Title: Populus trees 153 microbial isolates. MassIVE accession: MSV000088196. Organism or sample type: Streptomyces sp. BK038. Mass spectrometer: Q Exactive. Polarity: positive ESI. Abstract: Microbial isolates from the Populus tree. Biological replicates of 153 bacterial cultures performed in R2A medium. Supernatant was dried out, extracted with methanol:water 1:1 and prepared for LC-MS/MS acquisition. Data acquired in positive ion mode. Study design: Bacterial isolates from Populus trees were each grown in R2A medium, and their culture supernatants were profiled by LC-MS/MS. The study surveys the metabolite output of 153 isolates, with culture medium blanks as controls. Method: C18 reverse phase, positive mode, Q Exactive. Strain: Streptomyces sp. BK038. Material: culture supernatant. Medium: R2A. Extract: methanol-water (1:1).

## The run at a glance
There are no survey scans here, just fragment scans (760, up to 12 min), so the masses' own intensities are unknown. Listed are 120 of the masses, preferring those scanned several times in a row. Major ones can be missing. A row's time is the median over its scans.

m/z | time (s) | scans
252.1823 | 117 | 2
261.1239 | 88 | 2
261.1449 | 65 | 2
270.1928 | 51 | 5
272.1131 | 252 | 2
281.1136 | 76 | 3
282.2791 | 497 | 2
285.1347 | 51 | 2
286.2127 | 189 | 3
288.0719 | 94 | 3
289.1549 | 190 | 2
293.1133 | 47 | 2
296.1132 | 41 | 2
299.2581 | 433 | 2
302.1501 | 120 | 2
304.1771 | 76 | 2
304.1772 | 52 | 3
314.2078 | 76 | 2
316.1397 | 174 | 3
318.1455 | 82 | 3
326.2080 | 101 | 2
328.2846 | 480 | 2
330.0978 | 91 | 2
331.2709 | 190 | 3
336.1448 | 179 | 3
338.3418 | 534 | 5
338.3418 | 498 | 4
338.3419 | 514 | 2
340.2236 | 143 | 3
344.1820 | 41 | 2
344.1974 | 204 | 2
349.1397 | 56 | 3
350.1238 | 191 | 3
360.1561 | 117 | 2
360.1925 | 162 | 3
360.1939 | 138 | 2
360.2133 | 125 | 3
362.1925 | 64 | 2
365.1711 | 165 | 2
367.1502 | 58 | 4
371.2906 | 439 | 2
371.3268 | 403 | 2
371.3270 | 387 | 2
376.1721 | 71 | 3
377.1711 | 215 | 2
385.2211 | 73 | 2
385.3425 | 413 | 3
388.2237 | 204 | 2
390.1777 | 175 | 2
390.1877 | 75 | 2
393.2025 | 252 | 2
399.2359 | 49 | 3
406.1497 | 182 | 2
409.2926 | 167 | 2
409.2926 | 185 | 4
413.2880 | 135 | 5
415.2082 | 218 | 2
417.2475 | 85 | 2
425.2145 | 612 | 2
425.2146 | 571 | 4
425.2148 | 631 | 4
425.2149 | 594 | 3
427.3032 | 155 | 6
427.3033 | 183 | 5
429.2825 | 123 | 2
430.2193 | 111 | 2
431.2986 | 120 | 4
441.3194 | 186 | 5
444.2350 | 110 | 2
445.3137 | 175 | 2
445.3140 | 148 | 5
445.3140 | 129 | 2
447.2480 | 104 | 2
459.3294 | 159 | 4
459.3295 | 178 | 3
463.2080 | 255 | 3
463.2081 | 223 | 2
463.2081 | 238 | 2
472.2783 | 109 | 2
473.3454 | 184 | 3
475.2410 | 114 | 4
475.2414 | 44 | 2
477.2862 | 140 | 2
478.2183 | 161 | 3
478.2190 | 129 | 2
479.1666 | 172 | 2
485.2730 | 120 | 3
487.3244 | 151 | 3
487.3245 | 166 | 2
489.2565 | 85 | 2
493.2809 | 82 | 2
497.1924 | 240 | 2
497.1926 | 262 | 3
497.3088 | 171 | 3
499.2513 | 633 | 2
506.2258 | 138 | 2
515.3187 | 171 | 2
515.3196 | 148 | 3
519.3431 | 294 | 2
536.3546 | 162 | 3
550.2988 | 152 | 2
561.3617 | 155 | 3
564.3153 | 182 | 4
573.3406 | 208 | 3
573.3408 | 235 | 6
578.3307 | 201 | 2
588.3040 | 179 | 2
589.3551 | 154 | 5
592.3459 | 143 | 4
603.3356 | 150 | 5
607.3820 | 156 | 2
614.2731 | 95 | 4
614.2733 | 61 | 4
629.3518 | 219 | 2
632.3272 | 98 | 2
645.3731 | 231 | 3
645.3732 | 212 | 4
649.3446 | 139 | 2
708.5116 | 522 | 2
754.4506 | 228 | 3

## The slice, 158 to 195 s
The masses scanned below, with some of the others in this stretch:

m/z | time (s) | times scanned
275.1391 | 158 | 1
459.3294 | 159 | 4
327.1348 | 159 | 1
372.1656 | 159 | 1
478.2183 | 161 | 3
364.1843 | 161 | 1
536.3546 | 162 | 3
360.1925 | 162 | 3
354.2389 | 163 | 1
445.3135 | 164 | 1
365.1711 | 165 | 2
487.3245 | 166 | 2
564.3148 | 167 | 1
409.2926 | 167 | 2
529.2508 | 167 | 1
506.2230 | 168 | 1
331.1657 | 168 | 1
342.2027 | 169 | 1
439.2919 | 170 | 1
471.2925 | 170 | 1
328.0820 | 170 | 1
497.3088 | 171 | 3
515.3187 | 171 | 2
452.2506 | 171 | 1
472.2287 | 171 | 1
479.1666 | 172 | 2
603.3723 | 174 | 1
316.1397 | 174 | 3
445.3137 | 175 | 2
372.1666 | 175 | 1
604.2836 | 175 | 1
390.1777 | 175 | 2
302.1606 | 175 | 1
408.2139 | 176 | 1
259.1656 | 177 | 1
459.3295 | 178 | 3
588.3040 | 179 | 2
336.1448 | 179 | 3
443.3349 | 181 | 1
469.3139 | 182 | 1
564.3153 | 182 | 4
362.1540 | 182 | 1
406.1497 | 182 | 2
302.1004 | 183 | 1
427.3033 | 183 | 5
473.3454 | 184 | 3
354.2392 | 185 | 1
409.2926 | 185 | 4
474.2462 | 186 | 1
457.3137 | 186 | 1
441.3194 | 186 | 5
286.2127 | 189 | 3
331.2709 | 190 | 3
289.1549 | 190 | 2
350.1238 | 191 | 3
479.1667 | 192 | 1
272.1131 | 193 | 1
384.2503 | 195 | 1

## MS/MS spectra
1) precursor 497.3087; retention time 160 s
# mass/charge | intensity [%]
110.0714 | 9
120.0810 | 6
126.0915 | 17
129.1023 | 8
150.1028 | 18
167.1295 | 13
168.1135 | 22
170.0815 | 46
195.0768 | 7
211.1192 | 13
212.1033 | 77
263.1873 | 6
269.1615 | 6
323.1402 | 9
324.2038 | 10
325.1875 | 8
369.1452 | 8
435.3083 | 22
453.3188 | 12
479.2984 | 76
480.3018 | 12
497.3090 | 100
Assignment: Ion formula probably C23H41N6O6+. (p = 0.77).
Fragment ions:
110.0714 C5H8N3+
120.0810 C8H10N+
126.0915 C7H12NO+
150.1028 C8H12N3+
167.1295 C8H15N4+
168.1135 C8H14N3O+
170.0815 C8H12NO3+
195.0768 C9H11N2O3+
211.1192 C9H15N4O2+
212.1033 C9H14N3O3+
263.1873 C14H23N4O+
269.1615 C12H21N4O3+
324.2038 C15H26N5O3+
325.1875 C15H25N4O4+
435.3083 C22H39N6O3+
453.3188 C22H41N6O4+
479.2984 C23H39N6O5+
497.3090 precursor

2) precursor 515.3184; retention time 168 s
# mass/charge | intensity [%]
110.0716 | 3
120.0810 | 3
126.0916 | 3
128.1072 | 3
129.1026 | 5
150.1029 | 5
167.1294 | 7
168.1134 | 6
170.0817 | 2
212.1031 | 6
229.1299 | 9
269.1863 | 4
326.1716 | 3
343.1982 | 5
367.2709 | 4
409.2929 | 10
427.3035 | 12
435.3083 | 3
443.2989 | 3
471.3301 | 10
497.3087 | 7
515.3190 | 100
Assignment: Ion formula probably C23H43N6O7+. Another ion of the same compound would help confirm this. (p = 0.65).
Fragment ions:
110.0716 C5H8N3+
120.0810 C8H10N+
126.0916 C7H12NO+
128.1072 C7H14NO+
150.1029 C8H12N3+
167.1294 C8H15N4+
168.1134 C8H14N3O+
170.0817 C8H12NO3+
212.1031 C9H14N3O3+
229.1299 C9H17N4O3+
269.1863 C14H25N2O3+
326.1716 C15H24N3O5+
343.1982 C15H27N4O5+
427.3035 C20H39N6O4+
443.2989 C20H39N6O5+
471.3301 C22H43N6O5+
497.3087 C23H41N6O6+
515.3190 precursor

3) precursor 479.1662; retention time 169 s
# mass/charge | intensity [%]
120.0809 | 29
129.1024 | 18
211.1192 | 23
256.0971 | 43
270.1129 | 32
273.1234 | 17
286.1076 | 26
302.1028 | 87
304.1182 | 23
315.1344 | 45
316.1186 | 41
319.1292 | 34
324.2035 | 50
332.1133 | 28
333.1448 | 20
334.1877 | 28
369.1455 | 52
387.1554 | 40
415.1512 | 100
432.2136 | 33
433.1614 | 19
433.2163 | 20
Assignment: C22H27N2O10+; most likely C22H26N2O10 as [M+H]+. No structure assigned. A better scan would help confirm this. (p = 0.81).
Fragment ions:
120.0809 C8H10N+
256.0971 C15H14NO3+
270.1129 C16H16NO3+
273.1234 C15H17N2O3+
286.1076 C16H16NO4+
302.1028 C16H16NO5+
304.1182 C16H18NO5+
315.1344 C17H19N2O4+
316.1186 C17H18NO5+
319.1292 C16H19N2O5+
332.1133 C17H18NO6+
333.1448 C17H21N2O5+
369.1455 C20H21N2O5+
387.1554 C20H23N2O6+
415.1512 C21H23N2O7+
433.1614 C21H25N2O8+

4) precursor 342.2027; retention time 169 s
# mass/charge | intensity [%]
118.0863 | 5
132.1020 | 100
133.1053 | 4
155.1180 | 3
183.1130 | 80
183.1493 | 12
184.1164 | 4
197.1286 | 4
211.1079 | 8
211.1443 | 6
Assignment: C16H28N3O5+; most likely C16H27N3O5 as [M+H]+. No structure assigned. (p = 0.80).
Fragment ions:
118.0863 C5H12NO2+
132.1020 C6H14NO2+
183.1130 C9H15N2O2+
183.1493 C10H19N2O+
197.1286 C10H17N2O2+
211.1079 C10H15N2O3+
211.1443 C11H19N2O2+

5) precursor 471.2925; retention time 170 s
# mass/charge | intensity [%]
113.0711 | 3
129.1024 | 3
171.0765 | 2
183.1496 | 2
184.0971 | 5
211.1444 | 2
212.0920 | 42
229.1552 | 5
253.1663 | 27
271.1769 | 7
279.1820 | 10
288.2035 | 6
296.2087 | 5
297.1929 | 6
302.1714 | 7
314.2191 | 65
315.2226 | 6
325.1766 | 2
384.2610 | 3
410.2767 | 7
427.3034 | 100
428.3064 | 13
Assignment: Precursor loses CO2 to 427.3034. No formula scored well. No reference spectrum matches.

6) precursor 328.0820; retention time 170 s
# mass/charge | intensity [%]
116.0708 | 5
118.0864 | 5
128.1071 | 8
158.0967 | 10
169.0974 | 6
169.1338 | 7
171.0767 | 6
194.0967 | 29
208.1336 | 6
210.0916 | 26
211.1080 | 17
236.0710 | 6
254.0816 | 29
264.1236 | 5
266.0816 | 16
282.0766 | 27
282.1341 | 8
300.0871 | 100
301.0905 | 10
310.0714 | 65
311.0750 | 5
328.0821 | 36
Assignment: C17H14NO6+; most likely C17H13NO6 as [M+H]+. No structure assigned. (p = 0.86).
Fragment ions:
194.0967 C14H12N+
210.0916 C14H12NO+
236.0710 C15H10NO2+
254.0816 C15H12NO3+
266.0816 C16H12NO3+
282.0766 C16H12NO4+
300.0871 C16H14NO5+
310.0714 C17H12NO5+
328.0821 precursor

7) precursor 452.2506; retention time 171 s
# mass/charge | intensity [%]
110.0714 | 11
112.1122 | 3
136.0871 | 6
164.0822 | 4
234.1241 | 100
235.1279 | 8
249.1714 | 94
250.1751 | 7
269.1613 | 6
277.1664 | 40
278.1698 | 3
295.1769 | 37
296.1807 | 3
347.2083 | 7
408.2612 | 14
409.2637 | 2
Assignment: Ion formula probably C21H34N5O6+. (p = 0.60).
Fragment ions:
110.0714 C5H8N3+
136.0871 C7H10N3+
164.0822 C8H10N3O+
234.1241 C12H16N3O2+
249.1714 C13H21N4O+
269.1613 C12H21N4O3+
277.1664 C14H21N4O2+
295.1769 C14H23N4O3+
347.2083 C18H27N4O3+
408.2612 C20H34N5O4+

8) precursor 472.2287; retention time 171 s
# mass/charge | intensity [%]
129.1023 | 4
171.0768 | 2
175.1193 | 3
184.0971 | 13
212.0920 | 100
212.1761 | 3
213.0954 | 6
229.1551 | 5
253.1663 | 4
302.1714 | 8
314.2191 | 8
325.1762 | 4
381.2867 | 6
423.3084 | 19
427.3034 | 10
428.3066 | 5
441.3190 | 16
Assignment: C21H34N3O9+; most likely C21H33N3O9 as [M+H]+. No structure assigned. (p = 0.87).
Fragment ions:
184.0971 C9H14NO3+
212.0920 C10H14NO4+
229.1551 C11H21N2O3+
302.1714 C13H24N3O5+
325.1762 C16H25N2O5+

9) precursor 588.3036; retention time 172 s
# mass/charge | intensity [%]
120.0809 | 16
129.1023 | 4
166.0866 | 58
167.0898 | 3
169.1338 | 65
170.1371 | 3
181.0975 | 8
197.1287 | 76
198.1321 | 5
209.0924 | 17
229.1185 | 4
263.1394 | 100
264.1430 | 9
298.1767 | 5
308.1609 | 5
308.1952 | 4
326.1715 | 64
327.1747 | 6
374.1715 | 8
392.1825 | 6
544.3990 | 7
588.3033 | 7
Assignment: [M+H]+ of C29H41N5O8; probably CC(C)C(NC(=O)C1CCCN1)C(=O)NC(CCC(=O)O)C(=O)N1CCCC1C(=O)NC(Cc1ccccc1)C(=O)O or a near isomer. (p = 0.80). Likely class: Polypeptides.
Fragment ions:
120.0809 C8H10N+
166.0866 C9H12NO2+
169.1338 C9H17N2O+
181.0975 C9H13N2O2+
197.1287 C10H17N2O2+
209.0924 C10H13N2O3+
229.1185 C10H17N2O4+
263.1394 C14H19N2O3+
298.1767 C14H24N3O4+
308.1609 C15H22N3O4+
326.1715 C15H24N3O5+
374.1715 C19H24N3O5+
392.1825 C19H26N3O6+
588.3033 precursor

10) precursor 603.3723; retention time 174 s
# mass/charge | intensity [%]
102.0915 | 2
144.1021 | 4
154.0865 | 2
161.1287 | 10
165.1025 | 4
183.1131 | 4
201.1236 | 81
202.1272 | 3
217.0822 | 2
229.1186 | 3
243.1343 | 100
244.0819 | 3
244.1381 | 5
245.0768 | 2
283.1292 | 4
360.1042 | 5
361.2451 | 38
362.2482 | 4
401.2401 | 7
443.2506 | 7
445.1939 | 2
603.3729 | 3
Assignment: [M+H]+ of C27H50N6O9; probably CC(=O)NCCCCCN(O)C(=O)CCC(=O)NCCCCCN(O)C(=O)CCC(=O)NCCCCCN(O)C(C)=O or a near isomer. (p = 0.73).
Structure candidates for C27H50N6O9 [M+H]+, most likely first:
CC(=O)NCCCCCN(O)C(=O)CCC(=O)NCCCCCN(O)C(=O)CCC(=O)NCCCCCN(O)C(C)=O: 0.19
not listed: 0.81
Fragment ions:
144.1021 C7H14NO2+
161.1287 C7H17N2O2+
165.1025 C9H13N2O+
201.1236 C9H17N2O3+
243.1343 C11H19N2O4+
360.1042 C13H18N3O9+
361.2451 C16H33N4O5+
401.2401 C18H33N4O6+
443.2506 C20H35N4O7+
603.3729 precursor

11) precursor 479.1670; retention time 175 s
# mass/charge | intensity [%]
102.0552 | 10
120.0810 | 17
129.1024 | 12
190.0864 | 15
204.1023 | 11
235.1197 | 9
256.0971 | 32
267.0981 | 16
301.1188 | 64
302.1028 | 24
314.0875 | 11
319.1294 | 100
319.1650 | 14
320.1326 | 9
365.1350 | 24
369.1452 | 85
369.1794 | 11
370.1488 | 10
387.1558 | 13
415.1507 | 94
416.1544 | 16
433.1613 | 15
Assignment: Ion formula probably C22H27N2O10+. (p = 0.52).
Fragment ions:
102.0552 C4H8NO2+
120.0810 C8H10N+
190.0864 C11H12NO2+
204.1023 C12H14NO2+
256.0971 C15H14NO3+
267.0981 C12H15N2O5+
301.1188 C16H17N2O4+
302.1028 C16H16NO5+
314.0875 C13H16NO8+
319.1294 C16H19N2O5+
319.1650 C17H23N2O4+
365.1350 C17H21N2O7+
369.1452 C20H21N2O5+
387.1558 C20H23N2O6+
415.1507 C21H23N2O7+
433.1613 C21H25N2O8+

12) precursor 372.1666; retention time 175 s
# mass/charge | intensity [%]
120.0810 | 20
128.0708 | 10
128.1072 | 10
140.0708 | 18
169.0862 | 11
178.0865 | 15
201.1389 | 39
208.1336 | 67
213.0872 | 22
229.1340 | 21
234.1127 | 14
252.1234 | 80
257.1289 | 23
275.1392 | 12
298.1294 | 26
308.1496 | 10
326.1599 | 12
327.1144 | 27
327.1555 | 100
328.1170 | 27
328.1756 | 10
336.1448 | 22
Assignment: Ion formula probably C17H26NO8+. A better scan would help confirm this. (p = 0.74).
Fragment ions:
120.0810 C8H10N+
128.0708 C6H10NO2+
128.1072 C7H14NO+
140.0708 C7H10NO2+
169.0862 C9H13O3+
178.0865 C10H12NO2+
208.1336 C12H18NO2+
234.1127 C13H16NO3+
252.1234 C13H18NO4+
298.1294 C14H20NO6+
308.1496 C16H22NO5+
326.1599 C16H24NO6+
328.1170 C15H20O8+•
328.1756 C16H26NO6+
336.1448 C17H22NO6+

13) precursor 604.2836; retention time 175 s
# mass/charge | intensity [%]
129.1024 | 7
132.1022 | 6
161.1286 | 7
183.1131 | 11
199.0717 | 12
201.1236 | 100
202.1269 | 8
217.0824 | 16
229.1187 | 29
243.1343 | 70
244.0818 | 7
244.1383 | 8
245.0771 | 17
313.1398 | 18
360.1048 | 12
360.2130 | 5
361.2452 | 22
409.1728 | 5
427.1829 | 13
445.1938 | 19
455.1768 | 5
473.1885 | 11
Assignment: C25H42N5O12+; most likely C25H41N5O12 as [M+H]+. No structure assigned. A better scan would help confirm this. (p = 0.88).
Fragment ions:
132.1022 C6H14NO2+
161.1286 C7H17N2O2+
183.1131 C9H15N2O2+
199.0717 C8H11N2O4+
201.1236 C9H17N2O3+
217.0824 C8H13N2O5+
229.1187 C10H17N2O4+
243.1343 C11H19N2O4+
244.0818 C10H14NO6+
245.0771 C9H13N2O6+
313.1398 C14H21N2O6+
360.1048 C13H18N3O9+
360.2130 C16H30N3O6+
361.2452 C16H33N4O5+
445.1938 C18H29N4O9+
455.1768 C19H27N4O9+
473.1885 C19H29N4O10+

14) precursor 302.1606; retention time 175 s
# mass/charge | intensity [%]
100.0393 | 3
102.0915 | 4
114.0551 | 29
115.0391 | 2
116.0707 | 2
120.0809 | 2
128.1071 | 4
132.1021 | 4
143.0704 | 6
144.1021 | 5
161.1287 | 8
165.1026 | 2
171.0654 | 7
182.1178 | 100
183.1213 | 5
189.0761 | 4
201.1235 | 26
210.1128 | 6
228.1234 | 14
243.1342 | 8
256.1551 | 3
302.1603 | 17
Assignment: Composition C14H24NO6+; not identified further. A better scan would help confirm this. (p = 0.94).
Fragment ions:
102.0915 C5H12NO+
114.0551 C5H8NO2+
143.0704 C7H11O3+
144.1021 C7H14NO2+
171.0654 C8H11O4+
182.1178 C10H16NO2+
210.1128 C11H16NO3+
228.1234 C11H18NO4+
302.1603 precursor

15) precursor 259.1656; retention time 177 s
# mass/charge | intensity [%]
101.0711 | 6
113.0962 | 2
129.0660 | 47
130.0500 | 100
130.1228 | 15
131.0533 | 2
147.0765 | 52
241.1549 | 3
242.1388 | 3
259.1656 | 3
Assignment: [M+H]+ of C12H22N2O4; a weak lead is 4-methylhexanoylglutamine, CCC(C)CCC(=O)NC(CCC(N)=O)C(=O)O or something close to it. (p = 0.52). Likely class: Carboxylic acids and derivatives.
Fragment ions:
101.0711 C4H9N2O+
129.0660 C5H9N2O2+
130.0500 C5H8NO3+
130.1228 C7H16NO+
147.0765 C5H11N2O3+
259.1656 precursor

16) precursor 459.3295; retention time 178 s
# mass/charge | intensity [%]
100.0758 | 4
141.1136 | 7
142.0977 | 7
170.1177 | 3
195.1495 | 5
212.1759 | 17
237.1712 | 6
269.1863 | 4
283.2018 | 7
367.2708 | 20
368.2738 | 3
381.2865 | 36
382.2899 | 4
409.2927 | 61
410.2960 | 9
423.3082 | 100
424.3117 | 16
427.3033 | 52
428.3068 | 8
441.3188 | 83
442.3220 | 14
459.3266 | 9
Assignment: Ion formula probably C21H43N6O5+. Another ion of the same compound would help confirm this. (p = 0.82).
Fragment ions:
141.1136 C6H13N4+
142.0977 C6H12N3O+
195.1495 C11H19N2O+
212.1759 C11H22N3O+
237.1712 C12H21N4O+
269.1863 C14H25N2O3+
283.2018 C15H27N2O3+
367.2708 C19H35N4O3+
381.2865 C20H37N4O3+
409.2927 C20H37N6O3+
423.3082 C21H39N6O3+
427.3033 C20H39N6O4+
441.3188 C21H41N6O4+
459.3266 precursor

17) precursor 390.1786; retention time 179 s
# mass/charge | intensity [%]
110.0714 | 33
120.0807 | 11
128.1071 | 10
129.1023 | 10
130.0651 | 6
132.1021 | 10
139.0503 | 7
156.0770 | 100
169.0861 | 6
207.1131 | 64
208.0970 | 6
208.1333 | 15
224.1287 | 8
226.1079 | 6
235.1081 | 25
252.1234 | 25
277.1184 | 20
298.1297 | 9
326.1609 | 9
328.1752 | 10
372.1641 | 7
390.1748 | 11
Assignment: [M+H]+ of C18H23N5O5; a weak lead is NC(CO)C(=O)NC(Cc1ccccc1)C(=O)NC(Cc1cnc[nH]1)C(=O)O or something close to it. (p = 0.52).
Structure candidates for C18H23N5O5 [M+H]+, most likely first:
NC(CO)C(=O)NC(Cc1ccccc1)C(=O)NC(Cc1cnc[nH]1)C(=O)O: 0.33
CC(N)C(=O)NC(Cc1ccc(O)cc1)C(=O)NC(Cc1cnc[nH]1)C(=O)O: 0.03
not listed: 0.64
Fragment ions:
110.0714 C5H8N3+
120.0807 C8H10N+
128.1071 C7H14NO+
130.0651 C9H8N+
132.1021 C6H14NO2+
139.0503 C6H7N2O2+
156.0770 C6H10N3O2+
169.0861 C9H13O3+
207.1131 C11H15N2O2+
208.0970 C11H14NO3+
208.1333 C12H18NO2+
224.1287 C12H18NO3+
235.1081 C12H15N2O3+
252.1234 C13H18NO4+
277.1184 C14H17N2O4+
298.1297 C15H16N5O2+
326.1609 C17H20N5O2+
390.1748 precursor

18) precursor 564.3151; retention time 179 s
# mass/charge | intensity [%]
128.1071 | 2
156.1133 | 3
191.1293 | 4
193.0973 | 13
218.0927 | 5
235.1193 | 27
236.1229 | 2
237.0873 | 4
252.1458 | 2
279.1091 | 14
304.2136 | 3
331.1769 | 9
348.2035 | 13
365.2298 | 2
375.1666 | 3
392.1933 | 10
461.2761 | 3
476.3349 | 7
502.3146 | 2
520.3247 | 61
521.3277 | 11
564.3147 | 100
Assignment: Ion formula probably C26H42N7O7+. (p = 0.61).
Fragment ions:
156.1133 C7H14N3O+
191.1293 C10H15N4+
193.0973 C10H13N2O2+
218.0927 C11H12N3O2+
235.1193 C11H15N4O2+
237.0873 C11H13N2O4+
279.1091 C12H15N4O4+
375.1666 C18H23N4O5+
392.1933 C18H26N5O5+
461.2761 C24H37N4O5+
476.3349 C24H42N7O3+
520.3247 C25H42N7O5+
564.3147 precursor

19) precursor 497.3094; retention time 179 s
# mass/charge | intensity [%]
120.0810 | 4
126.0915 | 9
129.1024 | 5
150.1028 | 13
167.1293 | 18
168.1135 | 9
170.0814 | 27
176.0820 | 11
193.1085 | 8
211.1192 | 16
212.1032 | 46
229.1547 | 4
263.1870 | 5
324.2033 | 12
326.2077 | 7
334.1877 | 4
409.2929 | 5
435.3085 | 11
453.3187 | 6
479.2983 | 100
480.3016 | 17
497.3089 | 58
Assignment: Ion formula probably C23H41N6O6+. (p = 0.77).
Fragment ions:
120.0810 C8H10N+
126.0915 C7H12NO+
150.1028 C8H12N3+
167.1293 C8H15N4+
168.1135 C8H14N3O+
170.0814 C8H12NO3+
176.0820 C9H10N3O+
193.1085 C9H13N4O+
211.1192 C9H15N4O2+
212.1032 C9H14N3O3+
229.1547 C11H21N2O3+
263.1870 C14H23N4O+
324.2033 C15H26N5O3+
326.2077 C16H28N3O4+
334.1877 C16H24N5O3+
409.2929 C20H37N6O3+
435.3085 C22H39N6O3+
453.3187 C22H41N6O4+
479.2983 C23H39N6O5+
497.3089 precursor

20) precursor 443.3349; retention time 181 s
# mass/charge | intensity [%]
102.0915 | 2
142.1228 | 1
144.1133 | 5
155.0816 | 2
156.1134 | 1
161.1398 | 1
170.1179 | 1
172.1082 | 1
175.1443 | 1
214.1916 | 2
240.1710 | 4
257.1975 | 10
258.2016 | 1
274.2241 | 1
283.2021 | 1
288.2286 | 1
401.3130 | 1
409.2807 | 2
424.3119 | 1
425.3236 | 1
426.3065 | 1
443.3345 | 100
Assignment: C21H43N6O4+; most likely C21H42N6O4 as [M+H]+. No structure assigned. (p = 0.84).
Fragment ions:
102.0915 C5H12NO+
142.1228 C8H16NO+
144.1133 C6H14N3O+
155.0816 C7H11N2O2+
156.1134 C7H14N3O+
161.1398 C6H17N4O+
170.1179 C9H16NO2+
172.1082 C7H14N3O2+
175.1443 C8H19N2O2+
214.1916 C11H24N3O+
240.1710 C12H22N3O2+
257.1975 C12H25N4O2+
274.2241 C12H28N5O2+
283.2021 C15H27N2O3+
288.2286 C14H30N3O3+
401.3130 C20H41N4O4+
425.3236 C21H41N6O3+
426.3065 C21H40N5O4+
443.3345 precursor

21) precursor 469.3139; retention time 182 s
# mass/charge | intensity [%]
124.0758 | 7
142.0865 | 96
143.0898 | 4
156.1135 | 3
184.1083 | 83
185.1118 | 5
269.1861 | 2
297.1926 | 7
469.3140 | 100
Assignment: Fragments with one fitting formula: 142.0865 C7H12NO2+, 124.0758 C7H10NO+. No formula scored well. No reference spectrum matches.

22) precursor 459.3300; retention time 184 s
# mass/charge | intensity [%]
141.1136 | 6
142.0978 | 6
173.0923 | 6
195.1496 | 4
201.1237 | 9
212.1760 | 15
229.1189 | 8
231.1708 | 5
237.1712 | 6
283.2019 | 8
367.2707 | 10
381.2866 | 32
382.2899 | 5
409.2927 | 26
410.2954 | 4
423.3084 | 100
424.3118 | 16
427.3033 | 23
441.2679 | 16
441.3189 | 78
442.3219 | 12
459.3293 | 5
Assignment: Ion formula probably C21H43N6O5+. Another ion of the same compound would help confirm this. (p = 0.75).
Fragment ions:
141.1136 C6H13N4+
142.0978 C6H12N3O+
173.0923 C7H13N2O3+
201.1237 C9H17N2O3+
212.1760 C11H22N3O+
231.1708 C11H23N2O3+
237.1712 C12H21N4O+
283.2019 C15H27N2O3+
367.2707 C19H35N4O3+
381.2866 C20H37N4O3+
409.2927 C20H37N6O3+
423.3084 C21H39N6O3+
427.3033 C20H39N6O4+
441.3189 C21H41N6O4+
459.3293 precursor

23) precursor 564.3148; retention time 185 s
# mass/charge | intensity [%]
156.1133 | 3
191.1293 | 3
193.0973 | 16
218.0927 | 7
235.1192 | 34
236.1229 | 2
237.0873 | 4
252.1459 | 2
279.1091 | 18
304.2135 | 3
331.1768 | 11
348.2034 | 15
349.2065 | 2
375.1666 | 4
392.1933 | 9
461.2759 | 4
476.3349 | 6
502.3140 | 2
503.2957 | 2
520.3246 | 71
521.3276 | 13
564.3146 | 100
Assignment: Ion formula probably C26H42N7O7+. (p = 0.61).
Fragment ions:
193.0973 C10H13N2O2+
218.0927 C11H12N3O2+
235.1192 C11H15N4O2+
237.0873 C11H13N2O4+
279.1091 C12H15N4O4+
375.1666 C18H23N4O5+
392.1933 C18H26N5O5+
461.2759 C24H37N4O5+
476.3349 C24H42N7O3+
520.3246 C25H42N7O5+
564.3146 precursor

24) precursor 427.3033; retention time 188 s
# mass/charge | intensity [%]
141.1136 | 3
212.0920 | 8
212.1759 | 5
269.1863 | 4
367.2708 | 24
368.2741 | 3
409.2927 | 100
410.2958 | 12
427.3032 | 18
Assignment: [M+H]+ of C20H38N6O4; probably leupeptin, CC(=O)NC(CC(C)C)C(=O)NC(CC(C)C)C(=O)NC(C=O)CCCNC(=N)N or a near isomer. (p = 0.86).
Fragment ions:
212.0920 C10H14NO4+
212.1759 C11H22N3O+
367.2708 C19H35N4O3+
409.2927 C20H37N6O3+
427.3032 precursor

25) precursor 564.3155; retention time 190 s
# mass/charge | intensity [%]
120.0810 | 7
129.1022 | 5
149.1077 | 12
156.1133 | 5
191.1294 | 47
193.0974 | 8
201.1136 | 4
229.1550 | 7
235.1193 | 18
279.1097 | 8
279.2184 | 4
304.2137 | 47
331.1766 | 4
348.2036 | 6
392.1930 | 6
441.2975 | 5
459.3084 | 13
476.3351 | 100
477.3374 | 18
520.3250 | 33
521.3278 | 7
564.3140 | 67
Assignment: Precursor loses CO2 to 520.3250. Fragments with one fitting formula: 156.1133 C7H14N3O+, 149.1077 C9H13N2+, 120.0810 C8H10N+. No formula scored well. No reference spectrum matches.

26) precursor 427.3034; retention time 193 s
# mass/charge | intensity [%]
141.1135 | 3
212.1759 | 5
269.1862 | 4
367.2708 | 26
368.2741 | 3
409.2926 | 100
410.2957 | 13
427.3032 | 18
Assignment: [M+H]+ of C20H38N6O4; probably leupeptin, CC(=O)NC(CC(C)C)C(=O)NC(CC(C)C)C(=O)NC(C=O)CCCNC(=N)N or a near isomer. (p = 0.86). Likely class: Carboxylic acids and derivatives.
Fragment ions:
212.1759 C11H22N3O+
367.2708 C19H35N4O3+
409.2926 C20H37N6O3+
427.3032 precursor

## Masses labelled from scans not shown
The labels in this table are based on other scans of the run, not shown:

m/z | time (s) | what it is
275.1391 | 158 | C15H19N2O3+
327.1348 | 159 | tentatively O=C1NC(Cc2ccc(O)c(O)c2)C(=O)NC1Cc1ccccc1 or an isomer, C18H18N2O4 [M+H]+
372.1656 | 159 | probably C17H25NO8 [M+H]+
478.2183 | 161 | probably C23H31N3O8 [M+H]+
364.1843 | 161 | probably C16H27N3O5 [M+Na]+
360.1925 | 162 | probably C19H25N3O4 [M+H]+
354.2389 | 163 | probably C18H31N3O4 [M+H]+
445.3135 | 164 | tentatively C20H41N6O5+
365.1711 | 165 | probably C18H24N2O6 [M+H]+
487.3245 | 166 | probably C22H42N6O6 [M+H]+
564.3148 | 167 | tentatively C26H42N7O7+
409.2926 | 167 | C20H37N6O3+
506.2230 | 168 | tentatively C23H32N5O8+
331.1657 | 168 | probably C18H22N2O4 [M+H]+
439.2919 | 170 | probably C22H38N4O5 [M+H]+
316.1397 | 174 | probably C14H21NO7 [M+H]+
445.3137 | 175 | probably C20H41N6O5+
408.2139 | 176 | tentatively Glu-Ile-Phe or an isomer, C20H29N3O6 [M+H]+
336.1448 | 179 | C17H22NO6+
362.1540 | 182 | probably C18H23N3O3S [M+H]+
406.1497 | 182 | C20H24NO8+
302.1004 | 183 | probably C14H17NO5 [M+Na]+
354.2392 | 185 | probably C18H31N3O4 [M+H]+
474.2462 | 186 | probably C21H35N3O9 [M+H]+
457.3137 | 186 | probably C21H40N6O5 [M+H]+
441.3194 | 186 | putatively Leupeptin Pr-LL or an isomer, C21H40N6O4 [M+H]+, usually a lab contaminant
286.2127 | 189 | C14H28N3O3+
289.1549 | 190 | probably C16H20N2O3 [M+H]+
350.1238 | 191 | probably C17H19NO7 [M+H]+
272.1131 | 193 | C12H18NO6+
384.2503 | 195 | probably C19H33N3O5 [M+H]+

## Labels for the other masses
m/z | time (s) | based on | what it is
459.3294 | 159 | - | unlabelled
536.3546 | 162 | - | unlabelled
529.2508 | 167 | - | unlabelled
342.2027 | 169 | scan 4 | probably C16H27N3O5 [M+H]+
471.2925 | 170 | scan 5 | unlabelled
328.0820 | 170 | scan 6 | probably C17H13NO6 [M+H]+
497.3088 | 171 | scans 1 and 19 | tentatively C23H41N6O6+
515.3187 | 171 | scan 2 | tentatively C23H43N6O7+
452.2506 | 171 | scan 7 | tentatively C21H34N5O6+
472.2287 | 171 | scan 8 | probably C21H33N3O9 [M+H]+
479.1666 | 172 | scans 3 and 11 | probably C22H26N2O10 [M+H]+
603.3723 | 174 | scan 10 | likely CC(=O)NCCCCCN(O)C(=O)CCC(=O)NCCCCCN(O)C(=O)CCC(=O)NCCCCCN(O)C(C)=O or an isomer, C27H50N6O9 [M+H]+
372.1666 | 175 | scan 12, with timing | tentatively C17H26NO8+, though it may just be [M+H-H2O]+ of the molecule that gives 390.1777 (C18H23N5O5)
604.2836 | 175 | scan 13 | probably C25H41N5O12 [M+H]+
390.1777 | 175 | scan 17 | tentatively NC(CO)C(=O)NC(Cc1ccccc1)C(=O)NC(Cc1cnc[nH]1)C(=O)O or an isomer, C18H23N5O5 [M+H]+
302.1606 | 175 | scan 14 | probably C14H24NO6+
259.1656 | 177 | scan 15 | tentatively 4-methylhexanoylglutamine or an isomer, C12H22N2O4 [M+H]+
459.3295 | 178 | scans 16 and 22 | tentatively C21H43N6O5+
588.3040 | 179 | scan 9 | likely CC(C)C(NC(=O)C1CCCN1)C(=O)NC(CCC(=O)O)C(=O)N1CCCC1C(=O)NC(Cc1ccccc1)C(=O)O or an isomer, C29H41N5O8 [M+H]+
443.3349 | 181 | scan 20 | probably C21H42N6O4 [M+H]+
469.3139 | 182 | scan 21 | unlabelled
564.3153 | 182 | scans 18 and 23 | tentatively C26H42N7O7+
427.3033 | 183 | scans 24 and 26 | likely leupeptin or an isomer, C20H38N6O4 [M+H]+
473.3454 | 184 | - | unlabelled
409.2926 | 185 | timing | probably [M+H-H2O]+ of the molecule that gives 427.3033 (likely leupeptin or an isomer)
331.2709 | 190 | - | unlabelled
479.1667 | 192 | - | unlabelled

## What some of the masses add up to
- At 183 s, 2 masses probably come from one molecule, likely leupeptin or an isomer (C20H38N6O4): 427.3033 [M+H]+ and 409.2926 [M+H-H2O]+.